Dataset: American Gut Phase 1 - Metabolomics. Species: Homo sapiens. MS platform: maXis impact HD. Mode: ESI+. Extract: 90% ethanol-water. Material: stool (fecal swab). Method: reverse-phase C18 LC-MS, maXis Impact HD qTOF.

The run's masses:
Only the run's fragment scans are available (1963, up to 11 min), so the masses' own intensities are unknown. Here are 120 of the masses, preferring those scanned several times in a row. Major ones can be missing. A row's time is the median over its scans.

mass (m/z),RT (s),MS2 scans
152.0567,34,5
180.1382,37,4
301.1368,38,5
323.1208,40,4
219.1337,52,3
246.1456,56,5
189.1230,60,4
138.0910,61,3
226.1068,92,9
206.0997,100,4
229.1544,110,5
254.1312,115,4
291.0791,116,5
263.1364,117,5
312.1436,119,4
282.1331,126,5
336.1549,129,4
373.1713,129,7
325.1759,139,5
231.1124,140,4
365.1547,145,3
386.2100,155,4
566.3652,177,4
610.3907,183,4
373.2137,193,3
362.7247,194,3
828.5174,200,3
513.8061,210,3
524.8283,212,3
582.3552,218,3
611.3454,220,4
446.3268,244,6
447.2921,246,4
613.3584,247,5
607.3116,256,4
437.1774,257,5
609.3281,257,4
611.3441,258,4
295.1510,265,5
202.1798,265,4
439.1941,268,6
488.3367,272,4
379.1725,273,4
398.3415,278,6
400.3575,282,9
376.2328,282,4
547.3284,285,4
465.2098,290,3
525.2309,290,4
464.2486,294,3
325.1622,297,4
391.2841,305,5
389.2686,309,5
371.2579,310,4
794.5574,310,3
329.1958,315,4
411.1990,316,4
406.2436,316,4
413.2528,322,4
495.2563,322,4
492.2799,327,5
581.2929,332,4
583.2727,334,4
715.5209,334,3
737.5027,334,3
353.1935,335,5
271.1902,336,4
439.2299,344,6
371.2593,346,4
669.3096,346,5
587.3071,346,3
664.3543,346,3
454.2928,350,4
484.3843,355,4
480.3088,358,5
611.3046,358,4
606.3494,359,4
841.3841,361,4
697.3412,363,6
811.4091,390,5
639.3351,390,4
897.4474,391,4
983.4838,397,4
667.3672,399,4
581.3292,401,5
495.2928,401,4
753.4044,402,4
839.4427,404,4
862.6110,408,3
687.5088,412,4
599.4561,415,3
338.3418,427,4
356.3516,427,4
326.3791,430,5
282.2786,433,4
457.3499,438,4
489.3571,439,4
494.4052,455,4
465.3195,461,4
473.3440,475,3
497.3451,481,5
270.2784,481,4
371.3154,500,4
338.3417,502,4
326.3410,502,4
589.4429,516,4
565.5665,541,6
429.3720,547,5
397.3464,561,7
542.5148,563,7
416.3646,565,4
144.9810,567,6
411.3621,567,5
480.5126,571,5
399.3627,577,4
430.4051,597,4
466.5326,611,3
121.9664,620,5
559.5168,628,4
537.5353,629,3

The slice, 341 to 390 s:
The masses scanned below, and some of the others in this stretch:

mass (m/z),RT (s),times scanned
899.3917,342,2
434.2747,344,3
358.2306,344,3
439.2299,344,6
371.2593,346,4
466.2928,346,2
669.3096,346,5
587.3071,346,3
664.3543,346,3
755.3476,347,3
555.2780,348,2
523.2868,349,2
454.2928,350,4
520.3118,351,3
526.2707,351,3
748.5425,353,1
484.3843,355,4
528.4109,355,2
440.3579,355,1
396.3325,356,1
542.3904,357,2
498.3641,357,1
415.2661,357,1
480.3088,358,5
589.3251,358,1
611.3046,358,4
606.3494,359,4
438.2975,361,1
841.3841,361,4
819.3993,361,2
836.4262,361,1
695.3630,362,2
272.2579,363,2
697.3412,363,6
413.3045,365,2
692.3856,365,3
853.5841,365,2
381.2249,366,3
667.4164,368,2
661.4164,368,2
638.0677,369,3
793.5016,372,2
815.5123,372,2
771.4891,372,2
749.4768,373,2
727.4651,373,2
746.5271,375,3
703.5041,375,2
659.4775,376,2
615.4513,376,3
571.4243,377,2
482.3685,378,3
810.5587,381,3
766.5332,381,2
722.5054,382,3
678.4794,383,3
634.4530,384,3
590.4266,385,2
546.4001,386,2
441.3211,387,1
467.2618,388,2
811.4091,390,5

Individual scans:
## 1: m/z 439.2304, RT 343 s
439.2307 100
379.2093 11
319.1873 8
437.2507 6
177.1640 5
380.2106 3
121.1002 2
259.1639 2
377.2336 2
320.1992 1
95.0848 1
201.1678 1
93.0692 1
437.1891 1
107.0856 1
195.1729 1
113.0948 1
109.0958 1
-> C21H36NaO8+; most likely C21H36O8 as [M+Na]+. No structure assigned. Likely class: Carboxylic acids and derivatives.
Annotated peaks:
- 93.0692 = C7H9+
- 95.0848 = C7H11+
- 107.0856 = C8H11+
- 113.0948 = C7H13O+
- 121.1002 = C9H13+
- 177.1640 = C13H21+
- 195.1729 = C13H23O+
- 319.1873 = C17H28NaO4+
- 320.1992 = C19H28O4+•
- 439.2307 = precursor

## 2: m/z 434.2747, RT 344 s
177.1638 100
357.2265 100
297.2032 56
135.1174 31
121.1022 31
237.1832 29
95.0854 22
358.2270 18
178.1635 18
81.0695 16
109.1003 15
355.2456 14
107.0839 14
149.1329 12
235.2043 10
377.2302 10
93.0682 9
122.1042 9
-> Appears at about the same time as scan 1, and the two masses fit one molecule, C21H36O8, as [M+Na]+ there and [M+NH4]+ here. So this ion is probably C21H40NO8+.
Candidates for C21H36O8 [M+NH4]+, with the chance of each:
- [7-acetyloxy-4,4-bis(3-acetyloxypropyl)heptyl] acetate, CC(=O)OCCCC(CCCOC(C)=O)(CCCOC(C)=O)CCCOC(C)=O: 8%
- [(2S,3S,4R)-2,3,4-triacetyloxytridecyl] acetate, CCCCCCCCCC(OC(C)=O)C(OC(C)=O)C(COC(C)=O)OC(C)=O: 5%
- not listed: 87%
Annotated peaks:
- 81.0695 = C6H9+
- 95.0854 = C7H11+
- 109.1003 = C8H13+
- 149.1329 = C11H17+
- 177.1638 = C13H21+
- 235.2043 = C16H27O+
- 237.1832 = C15H25O2+
- 297.2032 = C17H29O4+
- 355.2456 = C20H35O5+ (CH5NO3 lost)
- 357.2265 = C19H33O6+ (C2H7NO2 lost)

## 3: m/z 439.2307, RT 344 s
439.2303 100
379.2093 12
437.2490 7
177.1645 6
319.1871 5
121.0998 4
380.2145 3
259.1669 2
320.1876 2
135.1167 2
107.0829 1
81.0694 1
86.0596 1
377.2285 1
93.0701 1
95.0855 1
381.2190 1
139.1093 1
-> C21H36NaO8+; most likely C21H36O8 as [M+Na]+. No structure assigned. Likely class: Carboxylic acids and derivatives.
Annotated peaks:
- 81.0694 = C6H9+
- 93.0701 = C7H9+
- 95.0855 = C7H11+
- 121.0998 = C9H13+
- 135.1167 = C10H15+
- 139.1093 = C7H16NaO+
- 259.1669 = C15H24NaO2+
- 319.1871 = C17H28NaO4+
- 377.2285 = C20H34NaO5+ (CH2O3 lost)
- 439.2303 = precursor

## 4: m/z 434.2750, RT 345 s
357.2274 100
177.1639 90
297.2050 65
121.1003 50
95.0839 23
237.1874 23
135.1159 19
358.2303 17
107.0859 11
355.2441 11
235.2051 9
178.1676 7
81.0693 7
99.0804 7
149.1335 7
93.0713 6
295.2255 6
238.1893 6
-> Comes out with scan 1, and the two masses fit one molecule, C21H36O8, as [M+Na]+ there and [M+NH4]+ here. That would make the ion C21H40NO8+.
Candidates for C21H36O8 [M+NH4]+, with the chance of each:
- [7-acetyloxy-4,4-bis(3-acetyloxypropyl)heptyl] acetate, CC(=O)OCCCC(CCCOC(C)=O)(CCCOC(C)=O)CCCOC(C)=O: 7%
- [(2S,3S,4R)-2,3,4-triacetyloxytridecyl] acetate, CCCCCCCCCC(OC(C)=O)C(OC(C)=O)C(COC(C)=O)OC(C)=O: 5%
- not listed: 88%
Annotated peaks:
- 81.0693 = C6H9+
- 99.0804 = C6H11O+
- 107.0859 = C8H11+
- 121.1003 = C9H13+
- 135.1159 = C10H15+
- 177.1639 = C13H21+
- 235.2051 = C16H27O+
- 295.2255 = C18H31O3+
- 297.2050 = C17H29O4+
- 357.2274 = C19H33O6+ (C2H7NO2 lost)

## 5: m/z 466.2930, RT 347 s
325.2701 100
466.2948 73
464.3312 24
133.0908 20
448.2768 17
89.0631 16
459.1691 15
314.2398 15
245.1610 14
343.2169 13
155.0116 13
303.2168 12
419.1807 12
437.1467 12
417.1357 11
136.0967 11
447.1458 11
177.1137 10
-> Level 3: LPE 17:1 | C22H44NO7P | [M+H]+. Double-bond position and branching are not determined.
Annotated peaks:
- 136.0967 = C5H14NO3+
- 466.2948 = precursor

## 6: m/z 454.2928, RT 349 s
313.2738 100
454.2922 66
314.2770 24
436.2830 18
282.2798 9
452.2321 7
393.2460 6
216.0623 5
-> Lipid: LPE 16:0 (C21H44NO7P, [M+H]+). The spectrum gives chain length, not branching or attachment site.
Annotated peaks:
- 216.0623 = C5H15NO6P+
- 282.2798 = C18H36NO+
- 313.2738 = C19H37O3+
- 436.2830 = C21H43NO6P+ (H2O lost)
- 454.2922 = precursor

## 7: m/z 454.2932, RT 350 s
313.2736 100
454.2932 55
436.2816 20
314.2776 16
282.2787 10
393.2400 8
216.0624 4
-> lysophosphatidylethanolamine; LPE 16:0; C21H44NO7P; [M+H]+.
Annotated peaks:
- 216.0624 = C5H15NO6P+
- 282.2787 = C18H36NO+
- 313.2736 = C19H37O3+
- 393.2400 = C19H38O6P+ (C2H7NO lost)
- 436.2816 = C21H43NO6P+ (H2O lost)
- 454.2932 = precursor

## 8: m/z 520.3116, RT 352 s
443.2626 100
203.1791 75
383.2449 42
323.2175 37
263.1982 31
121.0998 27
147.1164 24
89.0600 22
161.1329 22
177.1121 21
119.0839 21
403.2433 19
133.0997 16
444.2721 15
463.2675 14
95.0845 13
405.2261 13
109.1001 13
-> The ion is C25H46NO10+. This scan alone may not settle the call.
Annotated peaks:
- 89.0600 = C4H9O2+
- 95.0845 = C7H11+
- 109.1001 = C8H13+
- 121.0998 = C9H13+
- 133.0997 = C10H13+
- 147.1164 = C11H15+
- 161.1329 = C12H17+
- 203.1791 = C15H23+
- 263.1982 = C17H27O2+
- 383.2449 = C24H33NO3+•
- 405.2261 = C23H33O6+
- 443.2626 = C23H39O8+ (C2H7NO2 lost)
- 444.2721 = C23H40O8+•

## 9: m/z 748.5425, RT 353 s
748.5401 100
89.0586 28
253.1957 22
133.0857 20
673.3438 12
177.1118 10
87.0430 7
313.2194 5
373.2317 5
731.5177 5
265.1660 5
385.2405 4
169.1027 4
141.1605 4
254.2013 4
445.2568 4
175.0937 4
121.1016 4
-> C36H78NO14+; most likely C36H74O14 as [M+NH4]+. No structure assigned.
Candidates for C36H74O14 [M+NH4]+, with the chance of each:
- CCCCCCCCCCOCCOCCOCCOCCOCCOCCOCCOCCOCCOCCOCCOCCOCCO: 52%
- not listed: 48%
Annotated peaks:
- 87.0430 = C4H7O2+
- 89.0586 = C4H9O2+
- 121.1016 = C9H13+
- 133.0857 = C6H13O3+
- 253.1957 = C19H25+
- 265.1660 = C15H23NO3+•
- 385.2405 = C17H37O9+
- 748.5401 = precursor

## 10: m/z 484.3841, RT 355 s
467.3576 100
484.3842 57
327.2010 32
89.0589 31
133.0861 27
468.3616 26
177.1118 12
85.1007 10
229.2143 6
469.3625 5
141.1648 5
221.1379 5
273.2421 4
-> Tentatively CCCCCCCCCCOCCOCCOCCOCCOCCOCCOCCO or a related isomer (C24H50O8, [M+NH4]+). Likely class: Organooxygen compounds.
Annotated peaks:
- 85.1007 = C6H13+
- 89.0589 = C4H9O2+
- 133.0861 = C6H13O3+
- 221.1379 = C10H21O5+
- 229.2143 = C14H29O2+
- 327.2010 = C14H31O8+
- 467.3576 = C24H51O8+ (NH3 lost)
- 484.3842 = precursor

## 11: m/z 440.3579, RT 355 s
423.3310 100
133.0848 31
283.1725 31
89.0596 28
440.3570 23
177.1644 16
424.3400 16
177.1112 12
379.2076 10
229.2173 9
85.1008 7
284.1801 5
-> Tentatively CCCCCCCCCCOCCOCCOCCOCCOCCOCCO or a related isomer (C22H46O7, [M+NH4]+). Likely class: Organooxygen compounds.
Annotated peaks:
- 85.1008 = C6H13+
- 89.0596 = C4H9O2+
- 133.0848 = C6H13O3+
- 283.1725 = C12H27O7+
- 423.3310 = C22H47O7+ (NH3 lost)
- 440.3570 = precursor

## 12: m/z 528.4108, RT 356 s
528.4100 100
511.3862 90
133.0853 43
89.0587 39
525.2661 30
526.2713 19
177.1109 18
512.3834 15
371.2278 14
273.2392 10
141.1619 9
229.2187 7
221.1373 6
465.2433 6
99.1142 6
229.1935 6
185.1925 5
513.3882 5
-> C26H58NO9+; most likely C26H54O9 as [M+NH4]+. No structure assigned.

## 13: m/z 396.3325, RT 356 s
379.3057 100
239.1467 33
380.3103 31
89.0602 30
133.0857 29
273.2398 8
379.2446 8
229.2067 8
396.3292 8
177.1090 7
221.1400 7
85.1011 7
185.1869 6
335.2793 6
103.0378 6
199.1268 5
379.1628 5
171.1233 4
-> Tentatively 2-[2-[2-[2-(2-decoxyethoxy)ethoxy]ethoxy]ethoxy]ethanol, CCCCCCCCCCOCCOCCOCCOCCOCCO or a related isomer (C20H42O6, [M+NH4]+). Likely class: Organooxygen compounds. This scan alone may not settle the call.
Annotated peaks:
- 85.1011 = C6H13+
- 89.0602 = C4H9O2+
- 103.0378 = C4H7O3+
- 133.0857 = C6H13O3+
- 239.1467 = C10H23O6+
- 335.2793 = C18H39O5+ (C2H7NO lost)
- 379.3057 = C20H43O6+ (NH3 lost)
- 396.3292 = precursor

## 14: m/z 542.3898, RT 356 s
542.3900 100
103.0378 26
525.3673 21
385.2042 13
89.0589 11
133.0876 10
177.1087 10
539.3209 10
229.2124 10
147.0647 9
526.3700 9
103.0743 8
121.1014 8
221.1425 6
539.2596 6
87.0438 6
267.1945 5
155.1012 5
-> The ion is C26H56NO10+. This scan alone may not settle the call.

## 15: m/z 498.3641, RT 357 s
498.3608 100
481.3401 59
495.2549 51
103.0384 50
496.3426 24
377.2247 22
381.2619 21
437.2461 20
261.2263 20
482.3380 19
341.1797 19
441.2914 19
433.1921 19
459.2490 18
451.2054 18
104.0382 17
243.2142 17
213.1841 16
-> The ion is C24H52NO9+. This scan alone may not settle the call.

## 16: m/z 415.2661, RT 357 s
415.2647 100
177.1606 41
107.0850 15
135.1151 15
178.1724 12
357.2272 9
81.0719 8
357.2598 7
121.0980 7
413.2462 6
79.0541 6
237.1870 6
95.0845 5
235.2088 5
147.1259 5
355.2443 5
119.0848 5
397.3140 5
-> Mass differences fit C2H4O2 to 355.2443. Small ions: 119.0848 C9H11+, 107.0850 C8H11+, 95.0845 C7H11+, 79.0541 C6H7+. No formula scored well. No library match.

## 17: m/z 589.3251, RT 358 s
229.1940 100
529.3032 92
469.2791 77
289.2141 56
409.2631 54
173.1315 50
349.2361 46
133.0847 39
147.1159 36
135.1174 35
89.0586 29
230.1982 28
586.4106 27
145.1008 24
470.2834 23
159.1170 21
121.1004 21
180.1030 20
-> Tentative composition C29H49O12+. This ion alone may not settle the call.
Annotated peaks:
- 89.0586 = C4H9O2+
- 121.1004 = C9H13+
- 133.0847 = C6H13O3+
- 135.1174 = C10H15+
- 145.1008 = C11H13+
- 147.1159 = C11H15+
- 159.1170 = C12H15+
- 173.1315 = C13H17+
- 229.1940 = C17H25+
- 289.2141 = C19H29O2+
- 349.2361 = C21H33O4+
- 469.2791 = C25H41O8+

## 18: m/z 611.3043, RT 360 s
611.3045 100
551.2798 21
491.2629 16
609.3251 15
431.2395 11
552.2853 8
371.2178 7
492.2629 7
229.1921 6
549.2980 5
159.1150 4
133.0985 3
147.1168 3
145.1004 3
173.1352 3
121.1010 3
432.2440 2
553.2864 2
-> Tentative composition C29H48NaO12+. This scan alone may not settle the call.
Annotated peaks:
- 121.1010 = C9H13+
- 145.1004 = C11H13+
- 147.1168 = C11H15+
- 371.2178 = C21H32NaO4+
- 431.2395 = C23H36NaO6+
- 551.2798 = C27H44NaO10+ (C2H4O2 lost)
- 611.3045 = precursor

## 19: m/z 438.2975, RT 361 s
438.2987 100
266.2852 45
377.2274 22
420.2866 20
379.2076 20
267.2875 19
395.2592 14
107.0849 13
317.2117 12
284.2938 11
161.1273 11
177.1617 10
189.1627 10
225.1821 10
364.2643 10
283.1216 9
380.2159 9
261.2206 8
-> Tentative composition C21H45NO6P+.

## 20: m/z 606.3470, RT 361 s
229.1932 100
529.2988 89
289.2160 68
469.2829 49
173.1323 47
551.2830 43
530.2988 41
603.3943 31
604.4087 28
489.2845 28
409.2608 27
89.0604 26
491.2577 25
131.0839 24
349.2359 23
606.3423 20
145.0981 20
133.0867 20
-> Tentative composition C29H52NO12+. This scan alone may not settle the call.
Annotated peaks:
- 89.0604 = C4H9O2+
- 173.1323 = C13H17+
- 229.1932 = C17H25+
- 289.2160 = C19H29O2+
- 349.2359 = C21H33O4+
- 409.2608 = C26H35NO3+•
- 469.2829 = C28H39NO5+•
- 489.2845 = C28H41O7+
- 529.2988 = C27H45O10+ (C2H7NO2 lost)
- 606.3423 = precursor

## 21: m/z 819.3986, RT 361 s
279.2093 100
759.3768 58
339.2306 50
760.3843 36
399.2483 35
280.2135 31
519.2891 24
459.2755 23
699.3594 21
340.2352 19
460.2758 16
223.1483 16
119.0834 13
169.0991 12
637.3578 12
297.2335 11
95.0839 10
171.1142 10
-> Tentative composition C39H63O18+. This scan alone may not settle the call.
Annotated peaks:
- 223.1483 = C17H19+
- 279.2093 = C21H27+
- 339.2306 = C23H31O2+
- 637.3578 = C34H53O11+
- 699.3594 = C35H55O14+
- 759.3768 = C37H59O16+ (C2H4O2 lost)
- 760.3843 = C37H60O16+•

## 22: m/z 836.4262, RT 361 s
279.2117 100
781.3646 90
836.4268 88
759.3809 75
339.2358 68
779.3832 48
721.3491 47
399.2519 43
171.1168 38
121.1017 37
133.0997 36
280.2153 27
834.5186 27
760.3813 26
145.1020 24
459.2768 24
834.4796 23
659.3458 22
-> Tentative composition C39H66NO18+. This scan alone may not settle the call.
Annotated peaks:
- 121.1017 = C9H13+
- 171.1168 = C13H15+
- 339.2358 = C16H35O7+
- 399.2519 = C25H35O4+
- 459.2768 = C20H43O11+
- 659.3458 = C29H55O16+
- 721.3491 = C33H55NO16+•
- 759.3809 = C37H59O16+ (C2H7NO2 lost)
- 836.4268 = precursor

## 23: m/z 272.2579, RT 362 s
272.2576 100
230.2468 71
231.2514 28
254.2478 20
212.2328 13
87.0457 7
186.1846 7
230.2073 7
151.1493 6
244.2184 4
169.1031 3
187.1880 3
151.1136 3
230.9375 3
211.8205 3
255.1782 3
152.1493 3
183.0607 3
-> The ion is C16H34NO2+. This scan alone may not settle the call.
Annotated peaks:
- 186.1846 = C11H24NO+ (C5H10O lost)
- 230.2468 = C14H32NO+ (C2H2O lost)
- 254.2478 = C16H32NO+ (H2O lost)
- 272.2576 = precursor

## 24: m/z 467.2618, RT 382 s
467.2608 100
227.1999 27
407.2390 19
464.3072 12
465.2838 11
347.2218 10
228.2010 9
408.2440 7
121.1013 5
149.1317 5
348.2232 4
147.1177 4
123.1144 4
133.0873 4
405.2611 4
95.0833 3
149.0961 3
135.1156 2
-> C23H40NaO8+; most likely C23H40O8 as [M+Na]+. No structure assigned.
Annotated peaks:
- 121.1013 = C9H13+
- 135.1156 = C10H15+
- 149.0961 = C10H13O+
- 149.1317 = C11H17+
- 227.1999 = C14H27O2+
- 347.2218 = C21H31O4+
- 405.2611 = C22H38NaO5+ (CH2O3 lost)
- 407.2390 = C21H36NaO6+ (C2H4O2 lost)
- 467.2608 = precursor

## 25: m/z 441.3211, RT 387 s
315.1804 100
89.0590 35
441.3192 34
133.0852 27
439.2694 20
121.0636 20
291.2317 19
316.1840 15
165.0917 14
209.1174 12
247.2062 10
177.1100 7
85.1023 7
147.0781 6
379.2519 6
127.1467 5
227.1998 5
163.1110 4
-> C25H45O6+; most likely C25H44O6 as [M+H]+. No structure assigned.
Annotated peaks:
- 121.0636 = C8H9O+
- 127.1467 = C9H19+
- 163.1110 = C11H15O+
- 209.1174 = C12H17O3+
- 227.1998 = C14H27O2+
- 247.2062 = C17H27O+
- 291.2317 = C19H31O2+
- 315.1804 = C16H27O6+
- 441.3192 = precursor

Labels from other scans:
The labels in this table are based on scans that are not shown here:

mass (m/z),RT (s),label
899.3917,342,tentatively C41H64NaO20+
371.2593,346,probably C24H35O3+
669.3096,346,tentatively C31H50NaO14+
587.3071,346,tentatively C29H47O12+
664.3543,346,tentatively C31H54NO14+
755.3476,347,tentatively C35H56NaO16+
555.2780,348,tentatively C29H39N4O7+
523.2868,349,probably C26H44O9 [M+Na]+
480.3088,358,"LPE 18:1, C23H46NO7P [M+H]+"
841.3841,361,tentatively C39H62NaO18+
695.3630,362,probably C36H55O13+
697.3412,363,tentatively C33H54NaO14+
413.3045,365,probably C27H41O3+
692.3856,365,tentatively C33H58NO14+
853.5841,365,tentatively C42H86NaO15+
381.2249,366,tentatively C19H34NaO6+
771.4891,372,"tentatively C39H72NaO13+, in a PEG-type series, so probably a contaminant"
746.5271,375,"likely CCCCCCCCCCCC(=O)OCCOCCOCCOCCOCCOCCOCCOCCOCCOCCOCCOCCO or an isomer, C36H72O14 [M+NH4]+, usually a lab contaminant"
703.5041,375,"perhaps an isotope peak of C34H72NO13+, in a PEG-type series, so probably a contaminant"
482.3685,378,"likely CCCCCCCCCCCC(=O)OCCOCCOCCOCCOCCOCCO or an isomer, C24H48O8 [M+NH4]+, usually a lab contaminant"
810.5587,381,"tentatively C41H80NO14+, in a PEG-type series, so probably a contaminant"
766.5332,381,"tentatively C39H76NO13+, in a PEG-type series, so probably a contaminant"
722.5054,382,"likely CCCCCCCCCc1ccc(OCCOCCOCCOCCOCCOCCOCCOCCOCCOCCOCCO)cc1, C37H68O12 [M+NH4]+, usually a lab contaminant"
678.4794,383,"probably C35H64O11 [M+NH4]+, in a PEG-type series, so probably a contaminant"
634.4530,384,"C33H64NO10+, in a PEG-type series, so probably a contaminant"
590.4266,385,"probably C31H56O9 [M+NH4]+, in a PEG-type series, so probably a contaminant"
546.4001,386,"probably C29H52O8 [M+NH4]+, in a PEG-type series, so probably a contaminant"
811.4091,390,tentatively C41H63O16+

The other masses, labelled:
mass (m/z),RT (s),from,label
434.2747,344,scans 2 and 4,probably C21H36O8 [M+NH4]+
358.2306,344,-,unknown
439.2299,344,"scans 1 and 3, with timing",probably [M+Na]+ of the molecule that gives 434.2747 (C21H36O8)
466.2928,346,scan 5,"LPE 17:1, C22H44NO7P [M+H]+"
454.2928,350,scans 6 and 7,"LPE 16:0, C21H44NO7P [M+H]+"
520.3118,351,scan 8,probably C25H46NO10+
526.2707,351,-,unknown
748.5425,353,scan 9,probably C36H74O14 [M+NH4]+
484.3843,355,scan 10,"tentatively CCCCCCCCCCOCCOCCOCCOCCOCCOCCOCCO or an isomer, C24H50O8 [M+NH4]+, usually a lab contaminant"
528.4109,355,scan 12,probably C26H54O9 [M+NH4]+
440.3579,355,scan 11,"tentatively CCCCCCCCCCOCCOCCOCCOCCOCCOCCO or an isomer, C22H46O7 [M+NH4]+, usually a lab contaminant"
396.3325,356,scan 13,"tentatively 2-[2-[2-[2-(2-decoxyethoxy)ethoxy]ethoxy]ethoxy]ethanol or an isomer, C20H42O6 [M+NH4]+, usually a lab contaminant"
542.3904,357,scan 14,probably C26H56NO10+
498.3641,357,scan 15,probably C24H52NO9+
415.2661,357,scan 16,unknown
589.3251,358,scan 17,tentatively C29H49O12+
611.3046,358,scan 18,tentatively C29H48NaO12+
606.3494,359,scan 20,tentatively C29H52NO12+
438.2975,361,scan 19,tentatively C21H45NO6P+
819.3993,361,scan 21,tentatively C39H63O18+
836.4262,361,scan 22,tentatively C39H66NO18+
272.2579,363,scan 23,probably C16H34NO2+
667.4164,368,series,"likely an ethoxylated polymer, in a series with steps of C2H4O"
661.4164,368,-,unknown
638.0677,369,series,"likely an ethoxylated polymer, in a series with steps of C2H4O"
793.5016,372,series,"likely an ethoxylated polymer, in a series with steps of C2H4O"
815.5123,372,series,"likely an ethoxylated polymer, in a series with steps of C2H4O"
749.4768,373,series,"likely an ethoxylated polymer, in a series with steps of C2H4O"
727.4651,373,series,"likely an ethoxylated polymer, in a series with steps of C2H4O"
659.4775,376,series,"likely an ethoxylated polymer, in a series with steps of C2H4O"
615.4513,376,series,"likely an ethoxylated polymer, in a series with steps of C2H4O"
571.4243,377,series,"likely an ethoxylated polymer, in a series with steps of C2H4O"
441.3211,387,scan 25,probably C25H44O6 [M+H]+
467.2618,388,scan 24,probably C23H40O8 [M+Na]+

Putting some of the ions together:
- At 344 s, 2 masses probably come from one molecule, C21H36O8: 434.2747 [M+NH4]+ and 439.2299 [M+Na]+.